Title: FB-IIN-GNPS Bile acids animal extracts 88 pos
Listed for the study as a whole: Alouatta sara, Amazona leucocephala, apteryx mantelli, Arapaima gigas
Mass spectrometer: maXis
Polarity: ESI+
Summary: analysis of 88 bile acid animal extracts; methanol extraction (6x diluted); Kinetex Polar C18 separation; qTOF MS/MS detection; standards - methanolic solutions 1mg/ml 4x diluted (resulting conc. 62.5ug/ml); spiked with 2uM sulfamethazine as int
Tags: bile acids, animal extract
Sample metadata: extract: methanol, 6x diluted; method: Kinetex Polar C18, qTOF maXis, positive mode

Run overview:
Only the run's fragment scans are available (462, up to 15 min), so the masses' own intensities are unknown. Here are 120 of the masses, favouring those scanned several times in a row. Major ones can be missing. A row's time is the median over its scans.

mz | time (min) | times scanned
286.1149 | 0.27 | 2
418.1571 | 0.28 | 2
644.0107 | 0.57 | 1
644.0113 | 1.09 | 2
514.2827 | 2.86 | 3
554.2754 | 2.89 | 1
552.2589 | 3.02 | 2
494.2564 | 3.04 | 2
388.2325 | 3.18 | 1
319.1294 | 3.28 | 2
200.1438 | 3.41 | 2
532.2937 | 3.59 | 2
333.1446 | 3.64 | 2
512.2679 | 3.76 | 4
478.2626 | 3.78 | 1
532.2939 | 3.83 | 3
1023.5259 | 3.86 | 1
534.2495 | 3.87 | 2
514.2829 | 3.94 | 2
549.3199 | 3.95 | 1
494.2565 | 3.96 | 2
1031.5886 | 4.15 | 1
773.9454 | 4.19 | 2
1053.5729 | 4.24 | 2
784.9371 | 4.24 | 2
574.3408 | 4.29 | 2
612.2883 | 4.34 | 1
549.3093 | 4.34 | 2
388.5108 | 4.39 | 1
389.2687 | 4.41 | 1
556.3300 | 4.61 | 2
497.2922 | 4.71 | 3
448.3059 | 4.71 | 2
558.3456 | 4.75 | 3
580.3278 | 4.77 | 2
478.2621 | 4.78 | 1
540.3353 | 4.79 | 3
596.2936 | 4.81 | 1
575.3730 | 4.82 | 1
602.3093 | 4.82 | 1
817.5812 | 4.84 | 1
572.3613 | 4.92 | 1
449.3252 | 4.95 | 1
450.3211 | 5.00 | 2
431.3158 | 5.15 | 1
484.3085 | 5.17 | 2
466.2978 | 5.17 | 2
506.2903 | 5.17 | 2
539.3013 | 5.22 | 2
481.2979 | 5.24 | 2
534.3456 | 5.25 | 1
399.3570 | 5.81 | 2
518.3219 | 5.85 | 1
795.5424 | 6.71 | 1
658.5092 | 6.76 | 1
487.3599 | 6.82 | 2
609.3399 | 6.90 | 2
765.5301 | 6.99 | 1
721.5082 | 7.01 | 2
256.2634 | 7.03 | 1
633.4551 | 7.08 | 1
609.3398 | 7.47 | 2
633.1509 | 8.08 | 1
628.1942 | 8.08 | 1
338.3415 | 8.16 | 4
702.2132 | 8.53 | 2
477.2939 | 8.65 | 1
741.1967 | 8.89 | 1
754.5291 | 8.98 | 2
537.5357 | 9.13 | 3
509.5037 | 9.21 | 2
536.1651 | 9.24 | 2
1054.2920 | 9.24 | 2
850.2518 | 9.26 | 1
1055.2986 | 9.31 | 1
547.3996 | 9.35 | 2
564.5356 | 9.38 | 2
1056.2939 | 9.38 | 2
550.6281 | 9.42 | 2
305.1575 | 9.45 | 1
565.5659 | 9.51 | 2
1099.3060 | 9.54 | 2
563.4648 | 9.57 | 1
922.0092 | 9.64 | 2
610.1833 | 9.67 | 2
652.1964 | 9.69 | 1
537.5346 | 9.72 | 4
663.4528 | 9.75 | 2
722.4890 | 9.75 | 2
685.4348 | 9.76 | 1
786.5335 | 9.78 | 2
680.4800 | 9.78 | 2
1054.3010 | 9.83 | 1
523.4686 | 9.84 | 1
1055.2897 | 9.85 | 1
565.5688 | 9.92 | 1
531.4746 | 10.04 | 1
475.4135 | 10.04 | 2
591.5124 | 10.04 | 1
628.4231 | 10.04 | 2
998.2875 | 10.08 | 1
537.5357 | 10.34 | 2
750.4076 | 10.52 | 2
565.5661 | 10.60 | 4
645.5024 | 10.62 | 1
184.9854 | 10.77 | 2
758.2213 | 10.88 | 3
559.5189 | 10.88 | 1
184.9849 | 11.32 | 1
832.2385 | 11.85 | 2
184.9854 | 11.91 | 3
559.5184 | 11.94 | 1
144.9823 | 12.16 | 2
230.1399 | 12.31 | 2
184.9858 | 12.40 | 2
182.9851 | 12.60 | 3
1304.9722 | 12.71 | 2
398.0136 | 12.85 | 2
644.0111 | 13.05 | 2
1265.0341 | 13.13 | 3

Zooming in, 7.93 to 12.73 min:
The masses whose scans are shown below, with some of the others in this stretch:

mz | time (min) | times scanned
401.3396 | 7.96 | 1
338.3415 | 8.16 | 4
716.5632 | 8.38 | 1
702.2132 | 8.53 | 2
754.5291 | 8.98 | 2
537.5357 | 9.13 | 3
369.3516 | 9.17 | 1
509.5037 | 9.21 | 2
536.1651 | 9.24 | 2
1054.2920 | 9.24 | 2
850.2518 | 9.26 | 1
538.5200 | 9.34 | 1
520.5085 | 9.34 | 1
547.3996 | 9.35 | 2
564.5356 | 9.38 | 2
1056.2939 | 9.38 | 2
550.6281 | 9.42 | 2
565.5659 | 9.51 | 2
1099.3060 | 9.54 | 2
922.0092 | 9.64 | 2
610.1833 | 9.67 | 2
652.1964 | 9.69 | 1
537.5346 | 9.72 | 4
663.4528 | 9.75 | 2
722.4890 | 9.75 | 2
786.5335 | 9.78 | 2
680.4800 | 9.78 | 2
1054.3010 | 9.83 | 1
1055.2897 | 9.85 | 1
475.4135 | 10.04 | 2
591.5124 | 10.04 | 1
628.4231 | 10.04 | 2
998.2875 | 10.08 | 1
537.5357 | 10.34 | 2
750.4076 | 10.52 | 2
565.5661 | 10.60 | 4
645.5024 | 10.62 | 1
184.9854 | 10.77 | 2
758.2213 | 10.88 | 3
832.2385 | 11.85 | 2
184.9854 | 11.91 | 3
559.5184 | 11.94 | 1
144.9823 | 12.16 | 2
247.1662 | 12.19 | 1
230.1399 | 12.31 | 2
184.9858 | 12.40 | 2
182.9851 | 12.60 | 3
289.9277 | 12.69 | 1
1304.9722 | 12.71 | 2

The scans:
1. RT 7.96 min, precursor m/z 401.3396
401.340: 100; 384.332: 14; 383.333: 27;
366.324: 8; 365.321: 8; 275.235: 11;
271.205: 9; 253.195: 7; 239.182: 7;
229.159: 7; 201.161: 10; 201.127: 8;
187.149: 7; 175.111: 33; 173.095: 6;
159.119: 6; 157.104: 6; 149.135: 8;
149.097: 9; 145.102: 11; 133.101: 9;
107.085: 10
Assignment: Best ion formula, uncertain: C27H45O2+.

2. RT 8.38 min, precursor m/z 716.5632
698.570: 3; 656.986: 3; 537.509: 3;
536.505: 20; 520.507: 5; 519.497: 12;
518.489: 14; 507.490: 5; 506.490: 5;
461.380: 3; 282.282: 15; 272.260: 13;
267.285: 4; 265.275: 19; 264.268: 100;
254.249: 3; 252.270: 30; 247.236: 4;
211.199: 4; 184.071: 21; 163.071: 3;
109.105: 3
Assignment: Best ion formula, uncertain: C40H78NO9+. A better scan would help confirm this. Confidence 0.73.
Peak assignments:
252.270 C17H34N+
264.268 C18H34N+
520.507 C34H66NO2+
536.505 C34H66NO3+

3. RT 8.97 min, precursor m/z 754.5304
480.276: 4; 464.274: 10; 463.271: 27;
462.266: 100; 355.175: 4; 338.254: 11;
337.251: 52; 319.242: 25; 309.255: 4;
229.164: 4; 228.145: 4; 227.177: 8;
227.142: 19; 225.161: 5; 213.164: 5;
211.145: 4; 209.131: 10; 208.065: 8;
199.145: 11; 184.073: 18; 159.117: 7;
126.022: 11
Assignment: Ion C42H76NO8S+, likely [M+H]+ of C42H75NO8S; structure open. Confidence 0.81.
Candidates for C42H75NO8S [M+H]+, with the chance of each:
CCCCCCCCCCCCCCCC(=O)OC1CCC2(C)C(C1)CC(O)C1C2CC(O)C2(C)C(C(C)CCC(=O)NCCS(=O)(=O)O)CCC12 (in silico) (0.16)
CCCCCCCCCCCCCCCC(=O)OC1CC2CC(O)CCC2(C)C2CC(O)C3(C)C(C(C)CCC(=O)NCCS(=O)(=O)O)CCC3C12 (in silico) (0.03)
other (0.81)
Peak assignments:
126.022 C2H8NO3S+
159.117 C12H15+
208.065 C7H14NO4S+
213.164 C16H21+
319.242 C24H31+
337.251 C24H33O+

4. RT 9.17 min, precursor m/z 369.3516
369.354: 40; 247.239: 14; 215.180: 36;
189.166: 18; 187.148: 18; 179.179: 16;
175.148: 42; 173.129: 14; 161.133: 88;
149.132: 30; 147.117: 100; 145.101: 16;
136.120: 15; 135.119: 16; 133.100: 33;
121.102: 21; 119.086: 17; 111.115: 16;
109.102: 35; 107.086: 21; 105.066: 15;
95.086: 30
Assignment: Ion formula C27H45+; adduct and structure open. Confidence 1.00.
Peak assignments:
95.086 C7H11+
107.086 C8H11+
109.102 C8H13+
119.086 C9H11+
121.102 C9H13+
145.101 C11H13+
147.117 C11H15+
149.132 C11H17+
161.133 C12H17+
175.148 C13H19+
179.179 C13H23+
187.148 C14H19+
215.180 C16H23+
369.354 precursor

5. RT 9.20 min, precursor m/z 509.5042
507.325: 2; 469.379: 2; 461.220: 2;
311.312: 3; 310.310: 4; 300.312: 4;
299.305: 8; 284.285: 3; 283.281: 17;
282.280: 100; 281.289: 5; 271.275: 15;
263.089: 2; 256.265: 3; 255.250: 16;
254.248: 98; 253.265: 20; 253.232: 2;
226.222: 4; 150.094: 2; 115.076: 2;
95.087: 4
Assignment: Ion C32H65N2O2+, likely [M+H]+ of C32H64N2O2; structure open. Confidence 0.95. Likely class: Fatty Acyls.
Candidates for C32H64N2O2 [M+H]+, with the chance of each:
N-[2-(tetradecanoylamino)ethyl]hexadecanamide, CCCCCCCCCCCCCCCC(=O)NCCNC(=O)CCCCCCCCCCCCC (0.50)
other (0.50)
Peak assignments:
254.248 C16H32NO+
271.275 C16H35N2O+
282.280 C18H36NO+
299.305 C18H39N2O+

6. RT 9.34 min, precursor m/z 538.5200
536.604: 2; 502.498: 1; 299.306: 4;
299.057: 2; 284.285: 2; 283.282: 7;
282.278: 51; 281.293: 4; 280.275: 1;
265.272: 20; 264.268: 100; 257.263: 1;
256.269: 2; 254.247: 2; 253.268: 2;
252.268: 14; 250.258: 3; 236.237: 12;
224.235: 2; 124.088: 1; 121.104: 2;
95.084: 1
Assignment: Lipid: Cer 18:1;O2/16:0 (C34H67NO3, [M+H]+).
Peak assignments:
236.237 C16H30N+
252.268 C17H34N+
264.268 C18H34N+
282.278 C18H36NO+

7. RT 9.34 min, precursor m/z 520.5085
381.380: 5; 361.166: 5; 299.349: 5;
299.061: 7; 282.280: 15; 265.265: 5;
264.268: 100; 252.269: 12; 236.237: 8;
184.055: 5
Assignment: Fragments are those of a ceramide. Mass fits Cer 18:1;O2/16:0, C34H67NO3, as [M+H-H2O]+.
Peak assignments:
236.237 C16H30N+
252.269 C17H34N+
264.268 C18H34N+
282.280 C18H36NO+

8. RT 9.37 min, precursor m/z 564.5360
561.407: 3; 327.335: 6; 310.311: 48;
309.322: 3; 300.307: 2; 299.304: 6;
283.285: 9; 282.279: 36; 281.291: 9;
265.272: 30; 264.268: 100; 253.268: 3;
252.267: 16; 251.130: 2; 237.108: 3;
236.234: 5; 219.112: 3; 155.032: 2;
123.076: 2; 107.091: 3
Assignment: The fragments point to ceramide: Cer 18:1;O2/18:1, C36H69NO3, [M+H]+.
Peak assignments:
264.268 C18H34N+
282.279 C18H36NO+
310.311 C20H40NO+

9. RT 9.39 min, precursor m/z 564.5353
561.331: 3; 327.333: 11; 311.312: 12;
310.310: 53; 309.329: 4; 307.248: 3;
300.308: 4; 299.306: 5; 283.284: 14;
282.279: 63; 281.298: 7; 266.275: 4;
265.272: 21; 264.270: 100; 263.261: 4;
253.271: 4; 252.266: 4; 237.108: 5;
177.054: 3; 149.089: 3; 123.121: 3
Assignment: [M+H]+ of Cer 18:1;O2/18:1, C36H69NO3 (rule-based lipid annotation).
Peak assignments:
264.270 C18H34N+
282.279 C18H36NO+
310.310 C20H40NO+

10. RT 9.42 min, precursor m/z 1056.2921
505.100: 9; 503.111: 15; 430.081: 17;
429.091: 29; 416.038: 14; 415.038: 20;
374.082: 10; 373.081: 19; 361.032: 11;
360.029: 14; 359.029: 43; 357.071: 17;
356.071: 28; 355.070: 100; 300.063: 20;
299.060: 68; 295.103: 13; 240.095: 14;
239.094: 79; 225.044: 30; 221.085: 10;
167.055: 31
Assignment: Likely siloxane background ion. Confidence 0.95.

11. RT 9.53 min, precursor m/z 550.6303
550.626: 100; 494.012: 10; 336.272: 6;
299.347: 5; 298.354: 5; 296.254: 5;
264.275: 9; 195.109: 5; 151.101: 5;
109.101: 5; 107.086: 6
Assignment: Best ion formula, uncertain: C38H80N+. A better scan would help confirm this.

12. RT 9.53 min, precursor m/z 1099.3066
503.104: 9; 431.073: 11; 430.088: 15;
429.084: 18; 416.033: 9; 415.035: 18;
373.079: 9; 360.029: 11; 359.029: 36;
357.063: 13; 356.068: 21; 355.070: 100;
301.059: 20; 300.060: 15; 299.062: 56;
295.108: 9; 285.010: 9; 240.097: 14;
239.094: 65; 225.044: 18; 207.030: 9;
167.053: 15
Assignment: Likely siloxane background ion. Confidence 0.95.

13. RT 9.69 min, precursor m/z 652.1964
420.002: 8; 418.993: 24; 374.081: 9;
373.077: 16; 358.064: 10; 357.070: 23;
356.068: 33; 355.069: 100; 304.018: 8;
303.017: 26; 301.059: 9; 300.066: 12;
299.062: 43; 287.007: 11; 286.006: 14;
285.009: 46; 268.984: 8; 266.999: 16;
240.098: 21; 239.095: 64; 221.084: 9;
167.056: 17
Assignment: Likely siloxane background ion. Confidence 0.95.

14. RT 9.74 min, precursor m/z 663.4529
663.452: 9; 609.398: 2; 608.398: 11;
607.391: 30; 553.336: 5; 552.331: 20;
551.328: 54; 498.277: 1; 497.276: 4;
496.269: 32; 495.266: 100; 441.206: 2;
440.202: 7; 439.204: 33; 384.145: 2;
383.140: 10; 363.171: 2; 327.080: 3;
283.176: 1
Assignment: Level 2: Tris(2,4-di-tert-butylphenyl)phosphate | C42H63O4P | [M+H]+ | CC(C)(C)c1ccc(OP(=O)(Oc2ccc(C(C)(C)C)cc2C(C)(C)C)Oc2ccc(C(C)(C)C)cc2C(C)(C)C)c(C(C)(C)C)c1. (Organic acids and derivatives / Organic phosphoric acids and derivatives).
Peak assignments:
383.140 C22H24O4P+
439.204 C26H32O4P+
495.266 C30H40O4P+
551.328 C34H48O4P+
607.391 C38H56O4P+ (loss of C4H8)
608.398 C38H57O4P+•
663.452 precursor

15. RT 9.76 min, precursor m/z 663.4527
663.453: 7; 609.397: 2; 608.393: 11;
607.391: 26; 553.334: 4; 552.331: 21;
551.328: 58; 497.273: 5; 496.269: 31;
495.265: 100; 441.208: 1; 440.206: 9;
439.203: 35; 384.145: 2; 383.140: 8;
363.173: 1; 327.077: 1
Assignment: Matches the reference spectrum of Tris(2,4-di-tert-butylphenyl)phosphate. Formula C42H63O4P, ion [M+H]+, structure CC(C)(C)c1ccc(OP(=O)(Oc2ccc(C(C)(C)C)cc2C(C)(C)C)Oc2ccc(C(C)(C)C)cc2C(C)(C)C)c(C(C)(C)C)c1. (Organic acids and derivatives > Organic phosphoric acids and derivatives).
Peak assignments:
327.077 C18H16O4P+
383.140 C22H24O4P+
439.203 C26H32O4P+
495.265 C30H40O4P+
551.328 C34H48O4P+
607.391 C38H56O4P+ (loss of C4H8)
663.453 precursor

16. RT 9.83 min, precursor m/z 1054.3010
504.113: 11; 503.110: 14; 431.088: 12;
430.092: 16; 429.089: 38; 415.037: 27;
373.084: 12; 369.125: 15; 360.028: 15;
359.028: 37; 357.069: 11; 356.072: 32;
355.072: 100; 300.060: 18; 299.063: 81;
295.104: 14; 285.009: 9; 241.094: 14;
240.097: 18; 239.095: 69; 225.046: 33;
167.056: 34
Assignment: Likely siloxane background ion. Confidence 0.95.

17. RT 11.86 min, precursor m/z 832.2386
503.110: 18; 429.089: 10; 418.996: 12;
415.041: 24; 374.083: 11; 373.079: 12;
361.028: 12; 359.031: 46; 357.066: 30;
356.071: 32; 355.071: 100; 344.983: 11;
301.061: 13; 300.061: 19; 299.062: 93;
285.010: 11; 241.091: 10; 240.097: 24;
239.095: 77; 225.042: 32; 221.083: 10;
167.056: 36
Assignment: Likely siloxane background ion. Confidence 0.95.

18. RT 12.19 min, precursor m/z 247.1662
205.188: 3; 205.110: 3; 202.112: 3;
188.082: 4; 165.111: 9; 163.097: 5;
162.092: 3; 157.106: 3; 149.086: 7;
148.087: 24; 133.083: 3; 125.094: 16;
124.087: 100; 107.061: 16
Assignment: Ion formula C12H19N6+; adduct and structure open. This ion alone may not settle the call. Confidence 0.95.
Peak assignments:
107.061 C6H7N2+
124.087 C6H10N3+
148.087 C8H10N3+ (loss of C4H9N3)
163.097 C8H11N4+ (loss of C4H8N2)

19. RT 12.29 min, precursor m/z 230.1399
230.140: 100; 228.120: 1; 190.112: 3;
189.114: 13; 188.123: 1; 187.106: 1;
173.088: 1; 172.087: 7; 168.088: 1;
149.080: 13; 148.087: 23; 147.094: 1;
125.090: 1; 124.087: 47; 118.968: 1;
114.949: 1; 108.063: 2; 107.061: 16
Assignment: Ion formula C12H16N5+; adduct and structure open. Confidence 1.00.
Peak assignments:
107.061 C6H7N2+
124.087 C6H10N3+
148.087 C8H10N3+ (loss of C4H6N2)
172.087 C10H10N3+ (loss of C2H6N2)
189.114 C10H13N4+ (loss of C2H3N)
230.140 precursor

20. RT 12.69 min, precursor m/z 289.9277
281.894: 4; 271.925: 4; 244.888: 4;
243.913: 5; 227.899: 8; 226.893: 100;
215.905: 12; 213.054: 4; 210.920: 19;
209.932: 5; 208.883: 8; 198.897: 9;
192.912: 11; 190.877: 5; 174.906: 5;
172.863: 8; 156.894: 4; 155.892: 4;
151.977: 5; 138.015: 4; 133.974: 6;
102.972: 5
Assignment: Likely inorganic or metal-containing ion. Confidence 0.65.

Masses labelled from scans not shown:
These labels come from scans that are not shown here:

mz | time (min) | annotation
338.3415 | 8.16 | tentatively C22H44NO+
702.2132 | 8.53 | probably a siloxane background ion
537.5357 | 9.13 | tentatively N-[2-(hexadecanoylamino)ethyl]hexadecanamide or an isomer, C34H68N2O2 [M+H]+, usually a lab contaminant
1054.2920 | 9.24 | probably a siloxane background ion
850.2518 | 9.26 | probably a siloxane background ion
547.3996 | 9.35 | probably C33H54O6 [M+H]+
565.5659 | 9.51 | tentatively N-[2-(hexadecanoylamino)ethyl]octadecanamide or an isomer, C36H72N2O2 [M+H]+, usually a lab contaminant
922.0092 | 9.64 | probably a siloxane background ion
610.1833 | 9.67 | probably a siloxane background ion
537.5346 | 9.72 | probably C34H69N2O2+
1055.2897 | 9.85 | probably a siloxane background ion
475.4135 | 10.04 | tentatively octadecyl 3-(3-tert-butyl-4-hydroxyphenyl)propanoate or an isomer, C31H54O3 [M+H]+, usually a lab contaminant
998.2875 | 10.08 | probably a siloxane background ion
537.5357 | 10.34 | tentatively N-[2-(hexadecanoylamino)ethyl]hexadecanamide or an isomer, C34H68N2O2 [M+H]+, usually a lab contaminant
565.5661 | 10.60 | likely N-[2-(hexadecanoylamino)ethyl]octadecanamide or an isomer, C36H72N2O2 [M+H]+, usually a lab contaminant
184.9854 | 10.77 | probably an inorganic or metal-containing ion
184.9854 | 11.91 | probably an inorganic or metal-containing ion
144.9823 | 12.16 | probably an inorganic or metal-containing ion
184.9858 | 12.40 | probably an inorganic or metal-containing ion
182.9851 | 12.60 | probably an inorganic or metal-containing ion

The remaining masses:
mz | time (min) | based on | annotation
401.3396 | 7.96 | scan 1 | tentatively C27H45O2+
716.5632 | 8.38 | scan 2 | tentatively C40H78NO9+
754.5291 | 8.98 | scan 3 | probably C42H75NO8S [M+H]+
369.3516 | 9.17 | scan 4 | C27H45+
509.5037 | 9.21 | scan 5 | probably C32H64N2O2 [M+H]+
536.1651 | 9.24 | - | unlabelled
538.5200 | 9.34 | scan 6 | Cer 18:1;O2/16:0, C34H67NO3 [M+H]+
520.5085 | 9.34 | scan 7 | Cer 18:1;O2/16:0, C34H67NO3 [M+H-H2O]+
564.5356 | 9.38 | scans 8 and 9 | Cer 18:1;O2/18:1, C36H69NO3 [M+H]+
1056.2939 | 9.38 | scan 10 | probably a siloxane background ion
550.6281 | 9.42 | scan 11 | tentatively C38H80N+
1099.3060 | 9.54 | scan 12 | probably a siloxane background ion
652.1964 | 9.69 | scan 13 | probably a siloxane background ion
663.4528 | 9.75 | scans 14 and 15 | putatively Tris(2,4-di-tert-butylphenyl)phosphate, C42H63O4P [M+H]+, usually a lab contaminant
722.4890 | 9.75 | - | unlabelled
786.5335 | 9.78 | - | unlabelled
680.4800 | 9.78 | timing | probably [M+NH4]+ of the molecule that gives 663.4528 (putatively Tris(2,4-di-tert-butylphenyl)phosphate), usually a lab contaminant
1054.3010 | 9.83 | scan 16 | probably a siloxane background ion
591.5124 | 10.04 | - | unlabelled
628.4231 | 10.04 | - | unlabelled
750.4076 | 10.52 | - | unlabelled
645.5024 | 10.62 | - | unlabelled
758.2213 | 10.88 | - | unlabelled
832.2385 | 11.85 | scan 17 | probably a siloxane background ion
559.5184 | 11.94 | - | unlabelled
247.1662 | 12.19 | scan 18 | probably C12H19N6+
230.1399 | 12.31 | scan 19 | C12H16N5+
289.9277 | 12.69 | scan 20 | probably an inorganic or metal-containing ion
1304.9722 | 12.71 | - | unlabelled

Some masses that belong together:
- At 9.75 min, 2 masses probably come from one molecule, putatively Tris(2,4-di-tert-butylphenyl)phosphate (C42H63O4P), usually a lab contaminant: 663.4528 [M+H]+ and 680.4800 [M+NH4]+.